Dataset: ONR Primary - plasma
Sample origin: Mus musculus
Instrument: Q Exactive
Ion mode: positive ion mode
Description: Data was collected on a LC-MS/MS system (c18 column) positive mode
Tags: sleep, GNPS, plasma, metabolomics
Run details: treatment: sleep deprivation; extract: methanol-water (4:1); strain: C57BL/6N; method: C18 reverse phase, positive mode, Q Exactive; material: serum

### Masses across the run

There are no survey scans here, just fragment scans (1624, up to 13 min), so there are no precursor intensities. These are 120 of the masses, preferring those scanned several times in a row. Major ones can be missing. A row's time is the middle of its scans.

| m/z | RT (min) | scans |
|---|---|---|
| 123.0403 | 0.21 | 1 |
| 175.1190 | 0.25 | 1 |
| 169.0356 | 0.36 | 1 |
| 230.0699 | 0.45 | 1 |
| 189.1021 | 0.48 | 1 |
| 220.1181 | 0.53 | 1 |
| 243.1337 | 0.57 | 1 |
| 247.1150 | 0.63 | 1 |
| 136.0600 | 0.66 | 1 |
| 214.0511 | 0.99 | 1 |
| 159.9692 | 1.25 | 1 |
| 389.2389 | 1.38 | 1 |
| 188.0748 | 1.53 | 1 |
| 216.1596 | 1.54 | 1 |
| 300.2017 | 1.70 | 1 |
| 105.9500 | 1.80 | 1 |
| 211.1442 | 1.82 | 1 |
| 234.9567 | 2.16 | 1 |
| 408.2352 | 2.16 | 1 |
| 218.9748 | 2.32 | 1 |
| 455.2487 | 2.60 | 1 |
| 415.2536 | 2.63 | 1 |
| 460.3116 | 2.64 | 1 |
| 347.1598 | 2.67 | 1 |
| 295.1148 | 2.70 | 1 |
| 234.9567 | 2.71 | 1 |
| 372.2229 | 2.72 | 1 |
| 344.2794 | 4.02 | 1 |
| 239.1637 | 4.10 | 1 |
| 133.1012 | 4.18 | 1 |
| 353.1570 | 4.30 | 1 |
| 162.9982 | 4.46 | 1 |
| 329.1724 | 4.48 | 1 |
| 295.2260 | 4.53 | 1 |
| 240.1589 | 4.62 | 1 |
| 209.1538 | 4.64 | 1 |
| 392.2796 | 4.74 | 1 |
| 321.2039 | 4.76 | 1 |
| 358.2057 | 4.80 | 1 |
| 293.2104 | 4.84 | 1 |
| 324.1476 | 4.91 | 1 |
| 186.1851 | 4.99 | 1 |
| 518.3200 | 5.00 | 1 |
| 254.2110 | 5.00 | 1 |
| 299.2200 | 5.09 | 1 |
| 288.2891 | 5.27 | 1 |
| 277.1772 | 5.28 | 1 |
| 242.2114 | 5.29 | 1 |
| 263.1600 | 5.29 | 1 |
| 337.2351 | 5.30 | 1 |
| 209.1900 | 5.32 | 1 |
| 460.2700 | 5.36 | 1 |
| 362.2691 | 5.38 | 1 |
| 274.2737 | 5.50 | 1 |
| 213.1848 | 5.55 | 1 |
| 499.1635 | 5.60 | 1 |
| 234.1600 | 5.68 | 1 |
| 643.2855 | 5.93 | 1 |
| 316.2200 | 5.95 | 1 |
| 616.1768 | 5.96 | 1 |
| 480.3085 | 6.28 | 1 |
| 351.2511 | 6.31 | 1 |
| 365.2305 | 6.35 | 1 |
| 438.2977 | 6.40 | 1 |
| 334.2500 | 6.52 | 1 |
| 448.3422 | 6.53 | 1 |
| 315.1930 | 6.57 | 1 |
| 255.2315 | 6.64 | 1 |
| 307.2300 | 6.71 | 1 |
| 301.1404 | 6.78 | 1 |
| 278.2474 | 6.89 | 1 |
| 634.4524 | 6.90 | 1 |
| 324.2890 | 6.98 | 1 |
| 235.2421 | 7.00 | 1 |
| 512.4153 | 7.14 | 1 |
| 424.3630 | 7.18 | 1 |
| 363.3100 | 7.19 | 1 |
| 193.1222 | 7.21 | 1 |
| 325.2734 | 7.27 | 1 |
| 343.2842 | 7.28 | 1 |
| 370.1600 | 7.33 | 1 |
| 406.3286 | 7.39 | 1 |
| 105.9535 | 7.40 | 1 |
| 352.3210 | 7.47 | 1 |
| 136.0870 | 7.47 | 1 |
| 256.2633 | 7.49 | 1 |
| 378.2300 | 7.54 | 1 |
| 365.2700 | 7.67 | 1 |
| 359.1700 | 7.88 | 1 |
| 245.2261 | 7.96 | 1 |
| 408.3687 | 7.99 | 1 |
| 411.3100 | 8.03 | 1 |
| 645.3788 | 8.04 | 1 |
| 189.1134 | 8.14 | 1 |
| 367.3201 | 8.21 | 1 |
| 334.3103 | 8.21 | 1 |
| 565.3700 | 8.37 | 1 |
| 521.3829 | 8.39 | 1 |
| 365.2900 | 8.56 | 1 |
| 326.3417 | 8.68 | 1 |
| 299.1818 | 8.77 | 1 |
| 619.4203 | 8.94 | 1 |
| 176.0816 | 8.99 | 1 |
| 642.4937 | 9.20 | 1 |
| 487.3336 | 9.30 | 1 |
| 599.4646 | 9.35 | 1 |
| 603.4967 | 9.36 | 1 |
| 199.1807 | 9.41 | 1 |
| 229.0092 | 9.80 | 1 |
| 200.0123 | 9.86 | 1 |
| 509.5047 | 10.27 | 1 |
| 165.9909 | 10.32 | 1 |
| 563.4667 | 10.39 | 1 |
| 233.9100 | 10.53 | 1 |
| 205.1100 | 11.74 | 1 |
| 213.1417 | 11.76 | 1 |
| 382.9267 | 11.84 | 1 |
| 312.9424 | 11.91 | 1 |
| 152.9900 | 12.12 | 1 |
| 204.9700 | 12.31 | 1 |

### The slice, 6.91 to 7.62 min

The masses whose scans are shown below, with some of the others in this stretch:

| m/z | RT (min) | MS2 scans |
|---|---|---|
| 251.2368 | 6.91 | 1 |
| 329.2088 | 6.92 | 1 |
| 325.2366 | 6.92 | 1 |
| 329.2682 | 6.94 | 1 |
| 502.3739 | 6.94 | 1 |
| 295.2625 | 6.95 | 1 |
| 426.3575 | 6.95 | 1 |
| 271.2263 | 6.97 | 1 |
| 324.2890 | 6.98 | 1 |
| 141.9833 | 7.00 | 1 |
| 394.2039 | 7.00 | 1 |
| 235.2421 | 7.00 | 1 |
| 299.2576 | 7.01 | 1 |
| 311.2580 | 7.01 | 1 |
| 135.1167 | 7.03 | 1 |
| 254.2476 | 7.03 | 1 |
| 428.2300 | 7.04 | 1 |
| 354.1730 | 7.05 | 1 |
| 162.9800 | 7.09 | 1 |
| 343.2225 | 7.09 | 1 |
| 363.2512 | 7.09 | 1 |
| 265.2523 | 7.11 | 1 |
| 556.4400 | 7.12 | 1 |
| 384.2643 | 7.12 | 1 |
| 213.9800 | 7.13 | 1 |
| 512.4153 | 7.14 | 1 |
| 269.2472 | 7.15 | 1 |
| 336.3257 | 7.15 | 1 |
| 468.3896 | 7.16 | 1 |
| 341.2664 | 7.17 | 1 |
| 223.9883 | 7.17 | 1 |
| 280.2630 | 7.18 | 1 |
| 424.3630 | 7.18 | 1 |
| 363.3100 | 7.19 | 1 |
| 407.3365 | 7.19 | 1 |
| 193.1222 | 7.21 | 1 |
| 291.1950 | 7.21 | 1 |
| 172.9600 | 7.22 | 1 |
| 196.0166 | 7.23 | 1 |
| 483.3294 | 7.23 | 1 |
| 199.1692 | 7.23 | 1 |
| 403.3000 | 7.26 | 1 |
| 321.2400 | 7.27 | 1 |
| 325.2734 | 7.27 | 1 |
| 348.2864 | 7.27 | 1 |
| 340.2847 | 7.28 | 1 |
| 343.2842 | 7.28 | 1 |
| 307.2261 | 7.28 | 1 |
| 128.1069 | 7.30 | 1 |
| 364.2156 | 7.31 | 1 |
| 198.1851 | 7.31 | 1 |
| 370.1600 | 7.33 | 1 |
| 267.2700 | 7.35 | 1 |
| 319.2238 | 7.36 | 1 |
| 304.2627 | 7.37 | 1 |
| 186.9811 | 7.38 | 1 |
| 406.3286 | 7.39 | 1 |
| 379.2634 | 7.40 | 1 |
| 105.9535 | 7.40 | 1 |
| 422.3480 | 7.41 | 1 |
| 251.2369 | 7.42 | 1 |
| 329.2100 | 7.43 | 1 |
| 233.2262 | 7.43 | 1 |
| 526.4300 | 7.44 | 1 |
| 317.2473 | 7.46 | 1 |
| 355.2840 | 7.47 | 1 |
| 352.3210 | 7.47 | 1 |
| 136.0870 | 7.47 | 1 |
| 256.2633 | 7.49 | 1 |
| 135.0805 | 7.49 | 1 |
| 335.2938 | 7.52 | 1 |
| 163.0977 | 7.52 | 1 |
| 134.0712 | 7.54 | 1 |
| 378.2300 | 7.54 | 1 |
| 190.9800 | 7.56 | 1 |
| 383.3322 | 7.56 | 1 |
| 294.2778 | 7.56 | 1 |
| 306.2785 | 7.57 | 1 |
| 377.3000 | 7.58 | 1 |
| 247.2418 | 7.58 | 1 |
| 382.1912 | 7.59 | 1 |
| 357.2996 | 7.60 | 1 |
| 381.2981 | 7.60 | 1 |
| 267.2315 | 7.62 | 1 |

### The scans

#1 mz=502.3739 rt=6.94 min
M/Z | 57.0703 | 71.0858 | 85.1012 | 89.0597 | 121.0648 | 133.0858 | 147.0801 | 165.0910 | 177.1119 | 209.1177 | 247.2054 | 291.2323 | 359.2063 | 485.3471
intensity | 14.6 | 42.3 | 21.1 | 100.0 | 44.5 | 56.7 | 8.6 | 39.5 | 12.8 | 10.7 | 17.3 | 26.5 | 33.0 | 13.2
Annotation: The ion is C27H52NO7+. Confidence 1.00. Class: Benzene and substituted derivatives.
Peak assignments: 57.0703 C4H9+ | 71.0858 C5H11+ | 85.1012 C6H13+ | 121.0648 C8H9O+ | 147.0801 C10H11O+ | 165.0910 C10H13O2+ | 209.1177 C12H17O3+ | 247.2054 C17H27O+ | 359.2063 C18H31O7+ | 485.3471 C27H49O7+

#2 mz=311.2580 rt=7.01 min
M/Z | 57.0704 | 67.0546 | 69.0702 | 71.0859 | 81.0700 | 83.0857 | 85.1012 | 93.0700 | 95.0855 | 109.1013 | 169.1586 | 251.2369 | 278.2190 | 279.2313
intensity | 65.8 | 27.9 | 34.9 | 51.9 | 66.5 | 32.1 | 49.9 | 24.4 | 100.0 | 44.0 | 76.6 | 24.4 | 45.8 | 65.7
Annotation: The ion is C19H35O3+. Confidence 0.98.
Peak assignments: 57.0704 C4H9+ | 67.0546 C5H7+ | 69.0702 C5H9+ | 71.0859 C5H11+ | 81.0700 C6H9+ | 83.0857 C6H11+ | 85.1012 C6H13+ | 93.0700 C7H9+ | 95.0855 C7H11+ | 109.1013 C8H13+ | 169.1586 C11H21O+ | 251.2369 C17H31O+ | 279.2313 C18H31O2+

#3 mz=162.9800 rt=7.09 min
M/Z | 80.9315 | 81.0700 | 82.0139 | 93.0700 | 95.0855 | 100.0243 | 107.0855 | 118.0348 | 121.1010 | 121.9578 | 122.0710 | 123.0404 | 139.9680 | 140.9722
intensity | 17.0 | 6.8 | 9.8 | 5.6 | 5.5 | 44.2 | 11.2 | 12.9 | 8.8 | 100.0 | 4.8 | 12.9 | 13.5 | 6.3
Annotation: No annotation.

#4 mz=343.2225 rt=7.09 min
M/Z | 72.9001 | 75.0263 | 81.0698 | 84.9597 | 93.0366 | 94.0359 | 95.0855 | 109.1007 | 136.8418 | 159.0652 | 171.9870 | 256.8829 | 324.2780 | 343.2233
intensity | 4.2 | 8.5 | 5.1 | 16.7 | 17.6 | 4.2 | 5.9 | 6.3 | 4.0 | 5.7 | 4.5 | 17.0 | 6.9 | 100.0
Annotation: Small ions: 109.1007 C8H13+, 95.0855 C7H11+, 81.0698 C6H9+.

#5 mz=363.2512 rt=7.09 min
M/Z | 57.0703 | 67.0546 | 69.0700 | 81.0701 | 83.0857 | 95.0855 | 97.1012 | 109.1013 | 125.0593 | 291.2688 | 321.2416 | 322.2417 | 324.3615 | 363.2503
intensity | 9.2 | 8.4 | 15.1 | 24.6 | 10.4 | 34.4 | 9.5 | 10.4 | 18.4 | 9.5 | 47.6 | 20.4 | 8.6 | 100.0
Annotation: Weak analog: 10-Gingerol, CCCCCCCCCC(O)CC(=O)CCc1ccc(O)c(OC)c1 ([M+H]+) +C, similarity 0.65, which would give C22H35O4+. Ranked ion formulas (unconfirmed): C22H35O4+ 0.32. Losses from the precursor: C2H2O to 321.2416. Small ions: 109.1013 C8H13+, 97.1012 C7H13+, 95.0855 C7H11+, 83.0857 C6H11+, 81.0701 C6H9+, 69.0700 C5H9+, 67.0546 C5H7+, 57.0703 C4H9+.

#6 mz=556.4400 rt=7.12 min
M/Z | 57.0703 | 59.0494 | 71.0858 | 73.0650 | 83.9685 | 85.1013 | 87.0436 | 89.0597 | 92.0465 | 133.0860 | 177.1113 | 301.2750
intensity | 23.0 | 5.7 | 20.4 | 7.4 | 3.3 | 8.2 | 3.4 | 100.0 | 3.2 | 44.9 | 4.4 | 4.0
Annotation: [M+NH4]+ of C28H58O9; probably Octaethylene glycol monododecyl ether, CCCCCCCCCCCCOCCOCCOCCOCCOCCOCCOCCOCCO or a near isomer. Confidence 0.74. Class: Organooxygen compounds.
Peak assignments: 57.0703 C4H9+ | 59.0494 C3H7O+ | 71.0858 C5H11+ | 73.0650 C4H9O+ | 85.1013 C6H13+ | 89.0597 C4H9O2+ | 133.0860 C6H13O3+ | 177.1113 C8H17O4+ | 301.2750 C18H37O3+

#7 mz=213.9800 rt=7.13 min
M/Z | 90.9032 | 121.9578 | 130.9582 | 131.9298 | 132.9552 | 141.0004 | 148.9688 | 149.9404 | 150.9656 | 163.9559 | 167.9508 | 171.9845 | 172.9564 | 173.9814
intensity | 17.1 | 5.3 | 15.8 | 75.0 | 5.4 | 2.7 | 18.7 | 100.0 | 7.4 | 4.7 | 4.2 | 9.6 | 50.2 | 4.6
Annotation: Likely inorganic or metal-containing ion. Confidence 0.80.

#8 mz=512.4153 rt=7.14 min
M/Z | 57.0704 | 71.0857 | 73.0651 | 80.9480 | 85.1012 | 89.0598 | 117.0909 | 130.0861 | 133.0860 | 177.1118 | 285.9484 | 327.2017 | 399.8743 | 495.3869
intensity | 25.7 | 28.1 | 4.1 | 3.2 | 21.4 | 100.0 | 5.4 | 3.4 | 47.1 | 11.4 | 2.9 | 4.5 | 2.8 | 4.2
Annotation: Tentatively Dodecylheptaglycol, CCCCCCCCCCCCOCCOCCOCCOCCOCCOCCOCCO or a related isomer (C26H54O8, [M+NH4]+). Confidence 0.53. Class: Organooxygen compounds.
Peak assignments: 57.0704 C4H9+ | 71.0857 C5H11+ | 73.0651 C4H9O+ | 85.1012 C6H13+ | 89.0598 C4H9O2+ | 117.0909 C6H13O2+ | 133.0860 C6H13O3+ | 177.1118 C8H17O4+ | 327.2017 C14H31O8+

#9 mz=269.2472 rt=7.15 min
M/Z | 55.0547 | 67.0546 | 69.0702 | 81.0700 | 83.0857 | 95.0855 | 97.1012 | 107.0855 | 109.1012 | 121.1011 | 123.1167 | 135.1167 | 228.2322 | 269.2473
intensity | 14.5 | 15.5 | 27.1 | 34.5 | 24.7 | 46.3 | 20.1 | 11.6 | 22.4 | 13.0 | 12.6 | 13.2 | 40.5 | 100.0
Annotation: The ion is C17H33O2+. Confidence 1.00.
Peak assignments: 55.0547 C4H7+ | 67.0546 C5H7+ | 69.0702 C5H9+ | 81.0700 C6H9+ | 83.0857 C6H11+ | 95.0855 C7H11+ | 97.1012 C7H13+ | 107.0855 C8H11+ | 109.1012 C8H13+ | 121.1011 C9H13+ | 123.1167 C9H15+ | 135.1167 C10H15+ | 269.2473 C17H33O2+ precursor

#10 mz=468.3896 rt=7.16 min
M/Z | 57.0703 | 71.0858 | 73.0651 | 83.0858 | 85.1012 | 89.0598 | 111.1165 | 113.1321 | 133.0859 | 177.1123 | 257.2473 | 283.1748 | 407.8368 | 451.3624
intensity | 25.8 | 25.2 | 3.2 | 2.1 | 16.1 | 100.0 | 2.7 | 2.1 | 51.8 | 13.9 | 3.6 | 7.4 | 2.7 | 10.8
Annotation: Tentatively Hexaethylene glycol monododecyl ether, CCCCCCCCCCCCOCCOCCOCCOCCOCCOCCO or a related isomer (C24H50O7, [M+NH4]+). Confidence 0.57. Class: Organooxygen compounds.
Peak assignments: 57.0703 C4H9+ | 71.0858 C5H11+ | 85.1012 C6H13+ | 283.1748 C12H27O7+ | 451.3624 C24H51O7+

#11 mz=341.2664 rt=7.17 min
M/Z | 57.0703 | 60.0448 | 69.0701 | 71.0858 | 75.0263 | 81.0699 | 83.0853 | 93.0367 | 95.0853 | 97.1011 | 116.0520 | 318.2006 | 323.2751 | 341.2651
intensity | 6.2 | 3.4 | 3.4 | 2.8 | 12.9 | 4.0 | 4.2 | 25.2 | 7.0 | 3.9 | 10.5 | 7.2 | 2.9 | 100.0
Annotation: Tentative composition C18H38NaO4+. Another ion of the same compound would help confirm this.

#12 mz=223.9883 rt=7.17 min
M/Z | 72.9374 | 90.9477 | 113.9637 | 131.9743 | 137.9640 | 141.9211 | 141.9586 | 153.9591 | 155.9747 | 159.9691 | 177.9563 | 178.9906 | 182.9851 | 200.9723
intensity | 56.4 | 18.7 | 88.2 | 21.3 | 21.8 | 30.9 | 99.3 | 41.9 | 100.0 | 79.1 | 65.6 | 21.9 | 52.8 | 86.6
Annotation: Likely inorganic or metal-containing ion. Confidence 0.80.

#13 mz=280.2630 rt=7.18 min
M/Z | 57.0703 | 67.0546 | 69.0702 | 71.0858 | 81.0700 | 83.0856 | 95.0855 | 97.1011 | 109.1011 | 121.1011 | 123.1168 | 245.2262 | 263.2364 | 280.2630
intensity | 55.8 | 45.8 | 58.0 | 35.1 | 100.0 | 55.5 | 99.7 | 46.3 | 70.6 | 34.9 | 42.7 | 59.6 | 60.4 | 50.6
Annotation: The ion is C18H34NO+. Confidence 1.00. Class: Fatty Acyls.
Peak assignments: 57.0703 C4H9+ | 67.0546 C5H7+ | 69.0702 C5H9+ | 71.0858 C5H11+ | 81.0700 C6H9+ | 83.0856 C6H11+ | 95.0855 C7H11+ | 97.1011 C7H13+ | 109.1011 C8H13+ | 121.1011 C9H13+ | 123.1168 C9H15+ | 245.2262 C18H29+ | 263.2364 C18H31O+ | 280.2630 C18H34NO+ precursor

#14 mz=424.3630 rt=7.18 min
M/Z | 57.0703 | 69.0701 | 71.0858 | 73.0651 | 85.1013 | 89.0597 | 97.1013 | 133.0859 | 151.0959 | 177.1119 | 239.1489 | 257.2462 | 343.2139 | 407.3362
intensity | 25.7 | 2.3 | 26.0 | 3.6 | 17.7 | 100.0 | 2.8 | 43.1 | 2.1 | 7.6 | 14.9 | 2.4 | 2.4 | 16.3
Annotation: Tentatively Laureth-5, CCCCCCCCCCCCOCCOCCOCCOCCOCCO or a related isomer (C22H46O6, [M+NH4]+). Confidence 0.69. Class: Organooxygen compounds.
Peak assignments: 57.0703 C4H9+ | 71.0858 C5H11+ | 85.1013 C6H13+ | 239.1489 C10H23O6+ | 407.3362 C22H47O6+

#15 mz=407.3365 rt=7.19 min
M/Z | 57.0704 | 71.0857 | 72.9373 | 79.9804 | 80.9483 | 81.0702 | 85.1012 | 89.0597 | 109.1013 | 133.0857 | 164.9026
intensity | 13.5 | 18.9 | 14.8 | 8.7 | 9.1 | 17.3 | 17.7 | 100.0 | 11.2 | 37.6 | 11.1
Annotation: Appears at about the same time as scan 14, and the two masses fit one molecule, C22H46O6, as [M+NH4]+ there and [M+H]+ here. [M+H]+ of C22H46O6; probably Laureth-5, CCCCCCCCCCCCOCCOCCOCCOCCOCCO or a near isomer. Confidence 0.85. Class: Organooxygen compounds.
Peak assignments: 57.0704 C4H9+ | 71.0857 C5H11+ | 81.0702 C6H9+ | 85.1012 C6H13+ | 109.1013 C8H13+

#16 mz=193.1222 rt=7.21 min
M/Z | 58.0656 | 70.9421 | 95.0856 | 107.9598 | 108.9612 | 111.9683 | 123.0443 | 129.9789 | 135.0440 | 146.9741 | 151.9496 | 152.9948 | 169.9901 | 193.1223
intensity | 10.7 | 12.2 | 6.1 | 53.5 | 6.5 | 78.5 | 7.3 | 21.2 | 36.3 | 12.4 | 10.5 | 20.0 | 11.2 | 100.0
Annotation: Tentative composition C12H17O2+. Possibly formed in the source. Much of the strong signal is not assigned to this ion.

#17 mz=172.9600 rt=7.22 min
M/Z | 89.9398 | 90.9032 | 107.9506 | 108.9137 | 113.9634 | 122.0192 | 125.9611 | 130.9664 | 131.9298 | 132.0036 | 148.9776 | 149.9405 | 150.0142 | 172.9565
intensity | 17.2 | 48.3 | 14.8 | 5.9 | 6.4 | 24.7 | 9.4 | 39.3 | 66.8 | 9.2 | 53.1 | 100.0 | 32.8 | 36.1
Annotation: Likely inorganic or metal-containing ion. Confidence 0.80.

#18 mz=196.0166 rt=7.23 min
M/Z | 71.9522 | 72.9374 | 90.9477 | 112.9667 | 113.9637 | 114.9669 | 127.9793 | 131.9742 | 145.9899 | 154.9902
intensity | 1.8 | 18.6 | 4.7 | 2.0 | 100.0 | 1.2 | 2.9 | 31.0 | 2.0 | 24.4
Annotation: Likely inorganic or metal-containing ion. Confidence 0.80.

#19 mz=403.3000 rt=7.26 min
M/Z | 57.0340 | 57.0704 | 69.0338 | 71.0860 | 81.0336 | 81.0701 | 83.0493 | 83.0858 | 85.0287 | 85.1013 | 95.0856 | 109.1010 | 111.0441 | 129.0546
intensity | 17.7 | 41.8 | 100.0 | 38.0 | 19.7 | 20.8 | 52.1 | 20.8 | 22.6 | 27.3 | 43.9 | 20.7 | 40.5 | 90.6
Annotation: Small ions: 129.0546 C6H9O3+, 111.0441 C6H7O2+, 109.1010 C8H13+, 95.0856 C7H11+, 85.1013 C6H13+, 85.0287 C4H5O2+, 83.0858 C6H11+, 83.0493 C5H7O+, 81.0701 C6H9+, 81.0336 C5H5O+, 71.0860 C5H11+, 69.0338 C4H5O+, 57.0704 C4H9+, 57.0340 C3H5O+.

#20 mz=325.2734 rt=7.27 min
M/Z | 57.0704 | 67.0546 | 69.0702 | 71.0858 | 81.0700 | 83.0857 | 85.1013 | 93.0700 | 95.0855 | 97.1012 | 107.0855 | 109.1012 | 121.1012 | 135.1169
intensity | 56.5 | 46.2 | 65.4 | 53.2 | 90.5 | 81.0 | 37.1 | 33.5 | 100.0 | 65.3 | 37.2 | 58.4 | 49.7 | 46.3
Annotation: The ion is C20H37O3+. Confidence 1.00. Class: Glycerolipids.
Peak assignments: 57.0704 C4H9+ | 67.0546 C5H7+ | 69.0702 C5H9+ | 71.0858 C5H11+ | 81.0700 C6H9+ | 83.0857 C6H11+ | 85.1013 C6H13+ | 93.0700 C7H9+ | 95.0855 C7H11+ | 97.1012 C7H13+ | 107.0855 C8H11+ | 109.1012 C8H13+ | 121.1012 C9H13+ | 135.1169 C10H15+

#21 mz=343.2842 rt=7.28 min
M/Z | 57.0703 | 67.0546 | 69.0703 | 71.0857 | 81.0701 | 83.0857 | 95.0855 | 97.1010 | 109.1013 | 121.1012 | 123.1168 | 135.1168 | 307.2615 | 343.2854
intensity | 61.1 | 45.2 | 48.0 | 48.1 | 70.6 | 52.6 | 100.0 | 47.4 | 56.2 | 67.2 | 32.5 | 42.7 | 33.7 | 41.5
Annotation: Tentatively Eicosanedioic acid, O=C(O)CCCCCCCCCCCCCCCCCCC(=O)O or a related isomer (C20H38O4, [M+H]+). Confidence 0.51.
Possible structures for C20H38O4 [M+H]+ (probability): Eicosanedioic acid, O=C(O)CCCCCCCCCCCCCCCCCCC(=O)O, p=42% | other, p=58%
Peak assignments: 57.0703 C4H9+ | 67.0546 C5H7+ | 69.0703 C5H9+ | 71.0857 C5H11+ | 81.0701 C6H9+ | 83.0857 C6H11+ | 95.0855 C7H11+ | 97.1010 C7H13+ | 109.1013 C8H13+ | 121.1012 C9H13+ | 123.1168 C9H15+ | 135.1168 C10H15+ | 343.2854 C20H39O4+ precursor

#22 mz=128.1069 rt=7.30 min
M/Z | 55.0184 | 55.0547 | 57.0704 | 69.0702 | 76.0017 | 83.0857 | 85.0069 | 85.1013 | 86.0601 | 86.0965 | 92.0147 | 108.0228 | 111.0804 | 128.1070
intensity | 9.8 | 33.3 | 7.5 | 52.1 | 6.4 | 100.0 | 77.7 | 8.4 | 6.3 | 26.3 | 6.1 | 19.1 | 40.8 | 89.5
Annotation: The ion is C7H14NO+. Confidence 0.97.
Peak assignments: 55.0184 C3H3O+ | 55.0547 C4H7+ | 57.0704 C4H9+ | 69.0702 C5H9+ | 83.0857 C6H11+ | 85.1013 C6H13+ | 86.0601 C4H8NO+ | 86.0965 C5H12N+ | 111.0804 C7H11O+ | 128.1070 C7H14NO+ precursor

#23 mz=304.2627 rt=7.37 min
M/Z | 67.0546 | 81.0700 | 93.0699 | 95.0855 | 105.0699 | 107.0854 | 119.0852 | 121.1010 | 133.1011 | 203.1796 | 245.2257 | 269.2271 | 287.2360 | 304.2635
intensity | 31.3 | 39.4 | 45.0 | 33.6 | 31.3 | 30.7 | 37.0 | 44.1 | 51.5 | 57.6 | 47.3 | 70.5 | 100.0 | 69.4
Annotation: [M+H]+ of C20H33NO. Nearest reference: FA 20:4 amide; the fit is partial. Belongs to fatty acid amide.
Peak assignments: 93.0699 C7H9+ | 95.0855 C7H11+ | 105.0699 C8H9+ | 107.0854 C8H11+ | 119.0852 C9H11+ | 121.1010 C9H13+ | 133.1011 C10H13+ | 203.1796 C15H23+ | 245.2257 C18H29+ | 269.2271 C20H29+ | 287.2360 C20H31O+ | 304.2635 C20H34NO+ precursor

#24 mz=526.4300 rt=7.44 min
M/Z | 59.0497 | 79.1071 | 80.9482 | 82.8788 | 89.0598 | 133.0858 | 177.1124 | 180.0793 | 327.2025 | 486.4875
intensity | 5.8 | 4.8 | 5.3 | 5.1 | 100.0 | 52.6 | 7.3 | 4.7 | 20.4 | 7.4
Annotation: Likely formula C27H56O8 ([M+NH4]+, ion C27H60NO8+). Confidence 0.96. Class: Organooxygen compounds.
Possible structures for C27H56O8 [M+NH4]+ (probability): CCCCCCCCCCCCCOCCOCCOCCOCCOCCOCCOCCO, p=19% | CCCCCCCCCCCC(C)OCCOCCOCCOCCOCCOCCOCCO (in silico), p=10% | other, p=71%
Peak assignments: 59.0497 C3H7O+ | 327.2025 C14H31O8+

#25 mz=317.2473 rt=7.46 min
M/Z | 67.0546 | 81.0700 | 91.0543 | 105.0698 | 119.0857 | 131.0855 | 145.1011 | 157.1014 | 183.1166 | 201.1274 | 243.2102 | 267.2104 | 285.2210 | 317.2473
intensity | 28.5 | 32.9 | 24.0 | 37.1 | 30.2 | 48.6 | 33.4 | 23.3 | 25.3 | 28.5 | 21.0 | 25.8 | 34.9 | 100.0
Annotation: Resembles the [M+H-H2O]+ spectrum of FA 20:4;O (m/z 303.2319); the precursor differs by +CH2. Ion formula C21H33O2+. Reads as one more CH2 (methylated form or homolog). Treat the relationship as a lead only.
Peak assignments: 67.0546 C5H7+ | 81.0700 C6H9+ | 91.0543 C7H7+ | 105.0698 C8H9+ | 119.0857 C9H11+ | 131.0855 C10H11+ | 145.1011 C11H13+ | 157.1014 C12H13+ | 201.1274 C14H17O+ | 243.2102 C18H27+ | 267.2104 C20H27+ | 285.2210 C20H29O+ | 317.2473 C21H33O2+ precursor

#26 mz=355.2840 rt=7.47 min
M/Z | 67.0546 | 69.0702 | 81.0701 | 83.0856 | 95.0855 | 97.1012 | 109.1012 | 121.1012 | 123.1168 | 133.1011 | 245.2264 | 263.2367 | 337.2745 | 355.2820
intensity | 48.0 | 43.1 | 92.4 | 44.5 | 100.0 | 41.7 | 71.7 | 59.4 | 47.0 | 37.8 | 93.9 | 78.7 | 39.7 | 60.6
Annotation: Tentative: MG 18:2 (C21H38O4, [M+H]+). (monoacylglycerol).
Peak assignments: 81.0701 C6H9+ | 83.0856 C6H11+ | 95.0855 C7H11+ | 97.1012 C7H13+ | 109.1012 C8H13+ | 121.1012 C9H13+ | 123.1168 C9H15+ | 133.1011 C10H13+ | 245.2264 C18H29+ | 263.2367 C18H31O+ | 337.2745 C21H37O3+ | 355.2820 C21H39O4+ precursor

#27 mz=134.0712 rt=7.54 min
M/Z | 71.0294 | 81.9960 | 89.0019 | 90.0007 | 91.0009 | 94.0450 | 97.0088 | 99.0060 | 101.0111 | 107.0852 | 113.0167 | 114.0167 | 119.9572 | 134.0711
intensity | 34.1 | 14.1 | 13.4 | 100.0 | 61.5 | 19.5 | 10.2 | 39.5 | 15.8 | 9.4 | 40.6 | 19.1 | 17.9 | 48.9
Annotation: Tentative composition C7H8N3+. This spectrum alone may not be enough to confirm it. Much of the strong signal is not assigned to this ion.

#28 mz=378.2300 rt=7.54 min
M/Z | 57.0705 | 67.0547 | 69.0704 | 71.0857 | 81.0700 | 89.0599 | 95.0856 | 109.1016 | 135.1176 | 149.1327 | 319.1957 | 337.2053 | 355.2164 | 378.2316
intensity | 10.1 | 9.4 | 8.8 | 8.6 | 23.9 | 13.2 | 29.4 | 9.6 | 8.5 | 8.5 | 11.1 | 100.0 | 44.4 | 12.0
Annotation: Small ions: 149.1327 C11H17+, 109.1016 C8H13+, 95.0856 C7H11+, 89.0599 C4H9O2+, 81.0700 C6H9+, 71.0857 C5H11+, 69.0704 C5H9+, 67.0547 C5H7+, 57.0705 C4H9+.

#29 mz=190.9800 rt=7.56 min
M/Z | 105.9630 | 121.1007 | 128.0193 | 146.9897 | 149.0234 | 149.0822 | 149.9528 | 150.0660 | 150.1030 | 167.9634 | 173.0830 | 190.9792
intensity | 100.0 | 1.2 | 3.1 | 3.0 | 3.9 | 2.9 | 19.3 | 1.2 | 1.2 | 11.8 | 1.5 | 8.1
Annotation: Likely inorganic or metal-containing ion. This scan alone may not settle the call. Confidence 0.60.

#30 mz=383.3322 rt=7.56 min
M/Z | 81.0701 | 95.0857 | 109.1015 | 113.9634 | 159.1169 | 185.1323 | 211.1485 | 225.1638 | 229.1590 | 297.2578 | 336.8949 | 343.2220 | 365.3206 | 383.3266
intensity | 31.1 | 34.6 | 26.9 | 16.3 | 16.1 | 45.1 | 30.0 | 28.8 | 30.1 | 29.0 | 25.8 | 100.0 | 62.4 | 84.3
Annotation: Small ions: 159.1169 C12H15+, 109.1015 C8H13+, 95.0857 C7H11+, 81.0701 C6H9+.

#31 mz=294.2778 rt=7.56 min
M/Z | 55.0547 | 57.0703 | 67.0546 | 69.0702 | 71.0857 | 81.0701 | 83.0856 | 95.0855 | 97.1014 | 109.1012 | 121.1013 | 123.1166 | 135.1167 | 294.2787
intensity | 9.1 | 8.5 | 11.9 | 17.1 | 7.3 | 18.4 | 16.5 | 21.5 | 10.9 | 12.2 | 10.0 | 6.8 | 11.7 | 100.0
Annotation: Ranked ion formulas (unconfirmed): C19H36NO+ 0.47. Small ions: 135.1167 C10H15+, 123.1166 C9H15+, 121.1013 C9H13+, 109.1012 C8H13+, 97.1014 C7H13+, 95.0855 C7H11+, 83.0856 C6H11+, 81.0701 C6H9+, 71.0857 C5H11+, 69.0702 C5H9+, 67.0546 C5H7+, 57.0703 C4H9+, 55.0547 C4H7+.

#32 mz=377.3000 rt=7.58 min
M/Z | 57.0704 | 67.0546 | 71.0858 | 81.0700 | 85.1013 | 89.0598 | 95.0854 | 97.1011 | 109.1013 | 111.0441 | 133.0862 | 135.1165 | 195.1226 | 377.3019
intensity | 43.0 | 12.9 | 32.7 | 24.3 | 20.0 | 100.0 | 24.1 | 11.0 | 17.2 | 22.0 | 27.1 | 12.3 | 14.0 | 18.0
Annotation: Ranked ion formulas (unconfirmed): C19H41N2O5+ 0.34. Small ions: 135.1165 C10H15+, 133.0862 C6H13O3+, 111.0441 C6H7O2+, 109.1013 C8H13+, 97.1011 C7H13+, 95.0854 C7H11+, 89.0598 C4H9O2+, 85.1013 C6H13+, 81.0700 C6H9+, 71.0858 C5H11+, 67.0546 C5H7+, 57.0704 C4H9+. Possible markers: 133.0862 (polyethylene glycol unit), 89.0598 (polyethylene glycol unit).

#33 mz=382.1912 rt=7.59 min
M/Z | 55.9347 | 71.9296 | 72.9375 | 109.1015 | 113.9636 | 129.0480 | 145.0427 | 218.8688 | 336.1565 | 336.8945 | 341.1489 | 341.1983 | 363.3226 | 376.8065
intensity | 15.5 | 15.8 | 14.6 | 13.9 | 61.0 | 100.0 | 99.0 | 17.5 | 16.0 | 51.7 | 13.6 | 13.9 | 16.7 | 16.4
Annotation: Small ions: 109.1015 C8H13+.

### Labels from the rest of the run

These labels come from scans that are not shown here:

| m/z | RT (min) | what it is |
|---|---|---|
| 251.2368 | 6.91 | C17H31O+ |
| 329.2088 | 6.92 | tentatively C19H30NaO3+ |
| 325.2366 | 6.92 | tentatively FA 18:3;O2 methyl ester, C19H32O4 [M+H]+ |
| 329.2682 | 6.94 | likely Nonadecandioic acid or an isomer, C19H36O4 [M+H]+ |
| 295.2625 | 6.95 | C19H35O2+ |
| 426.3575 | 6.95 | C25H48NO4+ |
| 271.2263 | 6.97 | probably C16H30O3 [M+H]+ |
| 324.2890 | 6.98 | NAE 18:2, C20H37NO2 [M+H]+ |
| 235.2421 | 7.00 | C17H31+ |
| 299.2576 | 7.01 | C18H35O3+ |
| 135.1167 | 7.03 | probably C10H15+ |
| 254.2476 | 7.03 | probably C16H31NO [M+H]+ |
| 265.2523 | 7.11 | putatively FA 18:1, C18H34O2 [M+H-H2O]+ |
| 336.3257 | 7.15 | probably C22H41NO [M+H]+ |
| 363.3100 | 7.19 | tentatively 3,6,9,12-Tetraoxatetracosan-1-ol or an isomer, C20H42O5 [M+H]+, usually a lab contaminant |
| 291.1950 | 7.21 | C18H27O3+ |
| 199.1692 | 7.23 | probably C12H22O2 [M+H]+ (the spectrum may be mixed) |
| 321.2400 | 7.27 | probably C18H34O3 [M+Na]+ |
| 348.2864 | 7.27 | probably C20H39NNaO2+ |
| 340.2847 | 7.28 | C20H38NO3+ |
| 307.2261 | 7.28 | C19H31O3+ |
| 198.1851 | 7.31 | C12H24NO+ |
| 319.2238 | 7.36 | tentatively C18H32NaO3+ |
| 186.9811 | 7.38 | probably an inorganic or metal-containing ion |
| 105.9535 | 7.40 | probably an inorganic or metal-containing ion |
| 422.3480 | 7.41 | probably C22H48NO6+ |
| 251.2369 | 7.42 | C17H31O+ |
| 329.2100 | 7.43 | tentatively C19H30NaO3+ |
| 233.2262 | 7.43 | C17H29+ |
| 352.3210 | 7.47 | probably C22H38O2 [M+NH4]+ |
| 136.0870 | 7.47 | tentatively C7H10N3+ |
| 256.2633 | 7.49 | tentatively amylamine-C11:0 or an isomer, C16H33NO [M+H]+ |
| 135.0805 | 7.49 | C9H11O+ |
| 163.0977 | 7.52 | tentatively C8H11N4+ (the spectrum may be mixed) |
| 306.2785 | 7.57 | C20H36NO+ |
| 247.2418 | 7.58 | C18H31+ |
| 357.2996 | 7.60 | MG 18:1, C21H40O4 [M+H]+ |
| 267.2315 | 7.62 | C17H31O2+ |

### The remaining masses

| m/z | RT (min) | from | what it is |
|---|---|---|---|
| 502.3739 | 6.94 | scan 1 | C27H52NO7+, in a PEG-type series, so probably a contaminant |
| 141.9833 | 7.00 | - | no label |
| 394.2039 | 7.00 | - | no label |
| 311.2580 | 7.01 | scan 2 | C19H35O3+ |
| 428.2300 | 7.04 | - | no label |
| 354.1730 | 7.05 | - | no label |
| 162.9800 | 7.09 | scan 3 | no label |
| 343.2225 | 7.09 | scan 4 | no label |
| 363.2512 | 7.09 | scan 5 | no label |
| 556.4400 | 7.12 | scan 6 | likely Octaethylene glycol monododecyl ether or an isomer, C28H58O9 [M+NH4]+, usually a lab contaminant |
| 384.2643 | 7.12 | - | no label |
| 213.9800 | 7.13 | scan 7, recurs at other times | probably an inorganic or metal-containing ion (perhaps background, or a peak's tail) |
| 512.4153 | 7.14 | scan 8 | tentatively Dodecylheptaglycol or an isomer, C26H54O8 [M+NH4]+, usually a lab contaminant |
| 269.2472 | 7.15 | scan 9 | C17H33O2+ |
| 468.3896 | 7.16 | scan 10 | tentatively Hexaethylene glycol monododecyl ether or an isomer, C24H50O7 [M+NH4]+, usually a lab contaminant |
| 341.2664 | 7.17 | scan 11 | tentatively C18H38NaO4+ |
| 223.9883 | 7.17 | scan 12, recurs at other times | probably an inorganic or metal-containing ion (perhaps background, or a peak's tail) |
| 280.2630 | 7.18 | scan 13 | C18H34NO+ |
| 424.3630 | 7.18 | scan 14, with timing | probably [M+NH4]+ of the molecule that gives 407.3365 (likely Laureth-5 or an isomer), usually a lab contaminant |
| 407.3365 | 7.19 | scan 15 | likely Laureth-5 or an isomer, C22H46O6 [M+H]+, usually a lab contaminant |
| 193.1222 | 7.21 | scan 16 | tentatively C12H17O2+ (the spectrum may be mixed) |
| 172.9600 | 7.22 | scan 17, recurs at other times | probably an inorganic or metal-containing ion (perhaps background, or a peak's tail) |
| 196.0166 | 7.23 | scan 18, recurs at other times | probably an inorganic or metal-containing ion (perhaps background, or a peak's tail) |
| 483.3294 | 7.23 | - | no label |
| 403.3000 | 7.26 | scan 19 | no label |
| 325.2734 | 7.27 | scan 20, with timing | probably [M+H-H2O]+ of the molecule that gives 343.2842 (tentatively Eicosanedioic acid or an isomer) |
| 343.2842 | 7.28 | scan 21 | tentatively Eicosanedioic acid or an isomer, C20H38O4 [M+H]+ |
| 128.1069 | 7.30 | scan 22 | C7H14NO+ |
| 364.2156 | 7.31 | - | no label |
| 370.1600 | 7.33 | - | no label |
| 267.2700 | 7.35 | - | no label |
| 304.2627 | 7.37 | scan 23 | tentatively FA 20:4 amide or an isomer, C20H33NO [M+H]+ |
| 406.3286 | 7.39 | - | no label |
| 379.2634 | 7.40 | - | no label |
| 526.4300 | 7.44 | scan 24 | probably C27H56O8 [M+NH4]+ |
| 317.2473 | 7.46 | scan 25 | C21H33O2+ |
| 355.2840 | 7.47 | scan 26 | tentatively MG 18:2 or an isomer, C21H38O4 [M+H]+ |
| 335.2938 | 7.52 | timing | probably [M+H]+ of the molecule that gives 352.3210 (C22H38O2) |
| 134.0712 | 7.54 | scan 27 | tentatively C7H8N3+ (the spectrum may be mixed) |
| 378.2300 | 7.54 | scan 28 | no label |
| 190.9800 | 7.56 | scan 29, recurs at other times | probably an inorganic or metal-containing ion (perhaps background, or a peak's tail) |
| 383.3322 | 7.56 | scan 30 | no label |
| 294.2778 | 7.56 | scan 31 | no label |
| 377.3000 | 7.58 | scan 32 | no label |
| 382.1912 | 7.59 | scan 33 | no label |
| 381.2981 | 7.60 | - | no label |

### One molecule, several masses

- At 7.19 min, 2 masses probably come from one molecule, likely Laureth-5 or an isomer (C22H46O6), usually a lab contaminant: 407.3365 [M+H]+ and 424.3630 [M+NH4]+.
- At 7.28 min, 2 masses probably come from one molecule, tentatively Eicosanedioic acid or an isomer (C20H38O4): 343.2842 [M+H]+ and 325.2734 [M+H-H2O]+.
- At 7.47 min, 2 masses probably come from one molecule, C22H38O2: 352.3210 [M+NH4]+ and 335.2938 [M+H]+.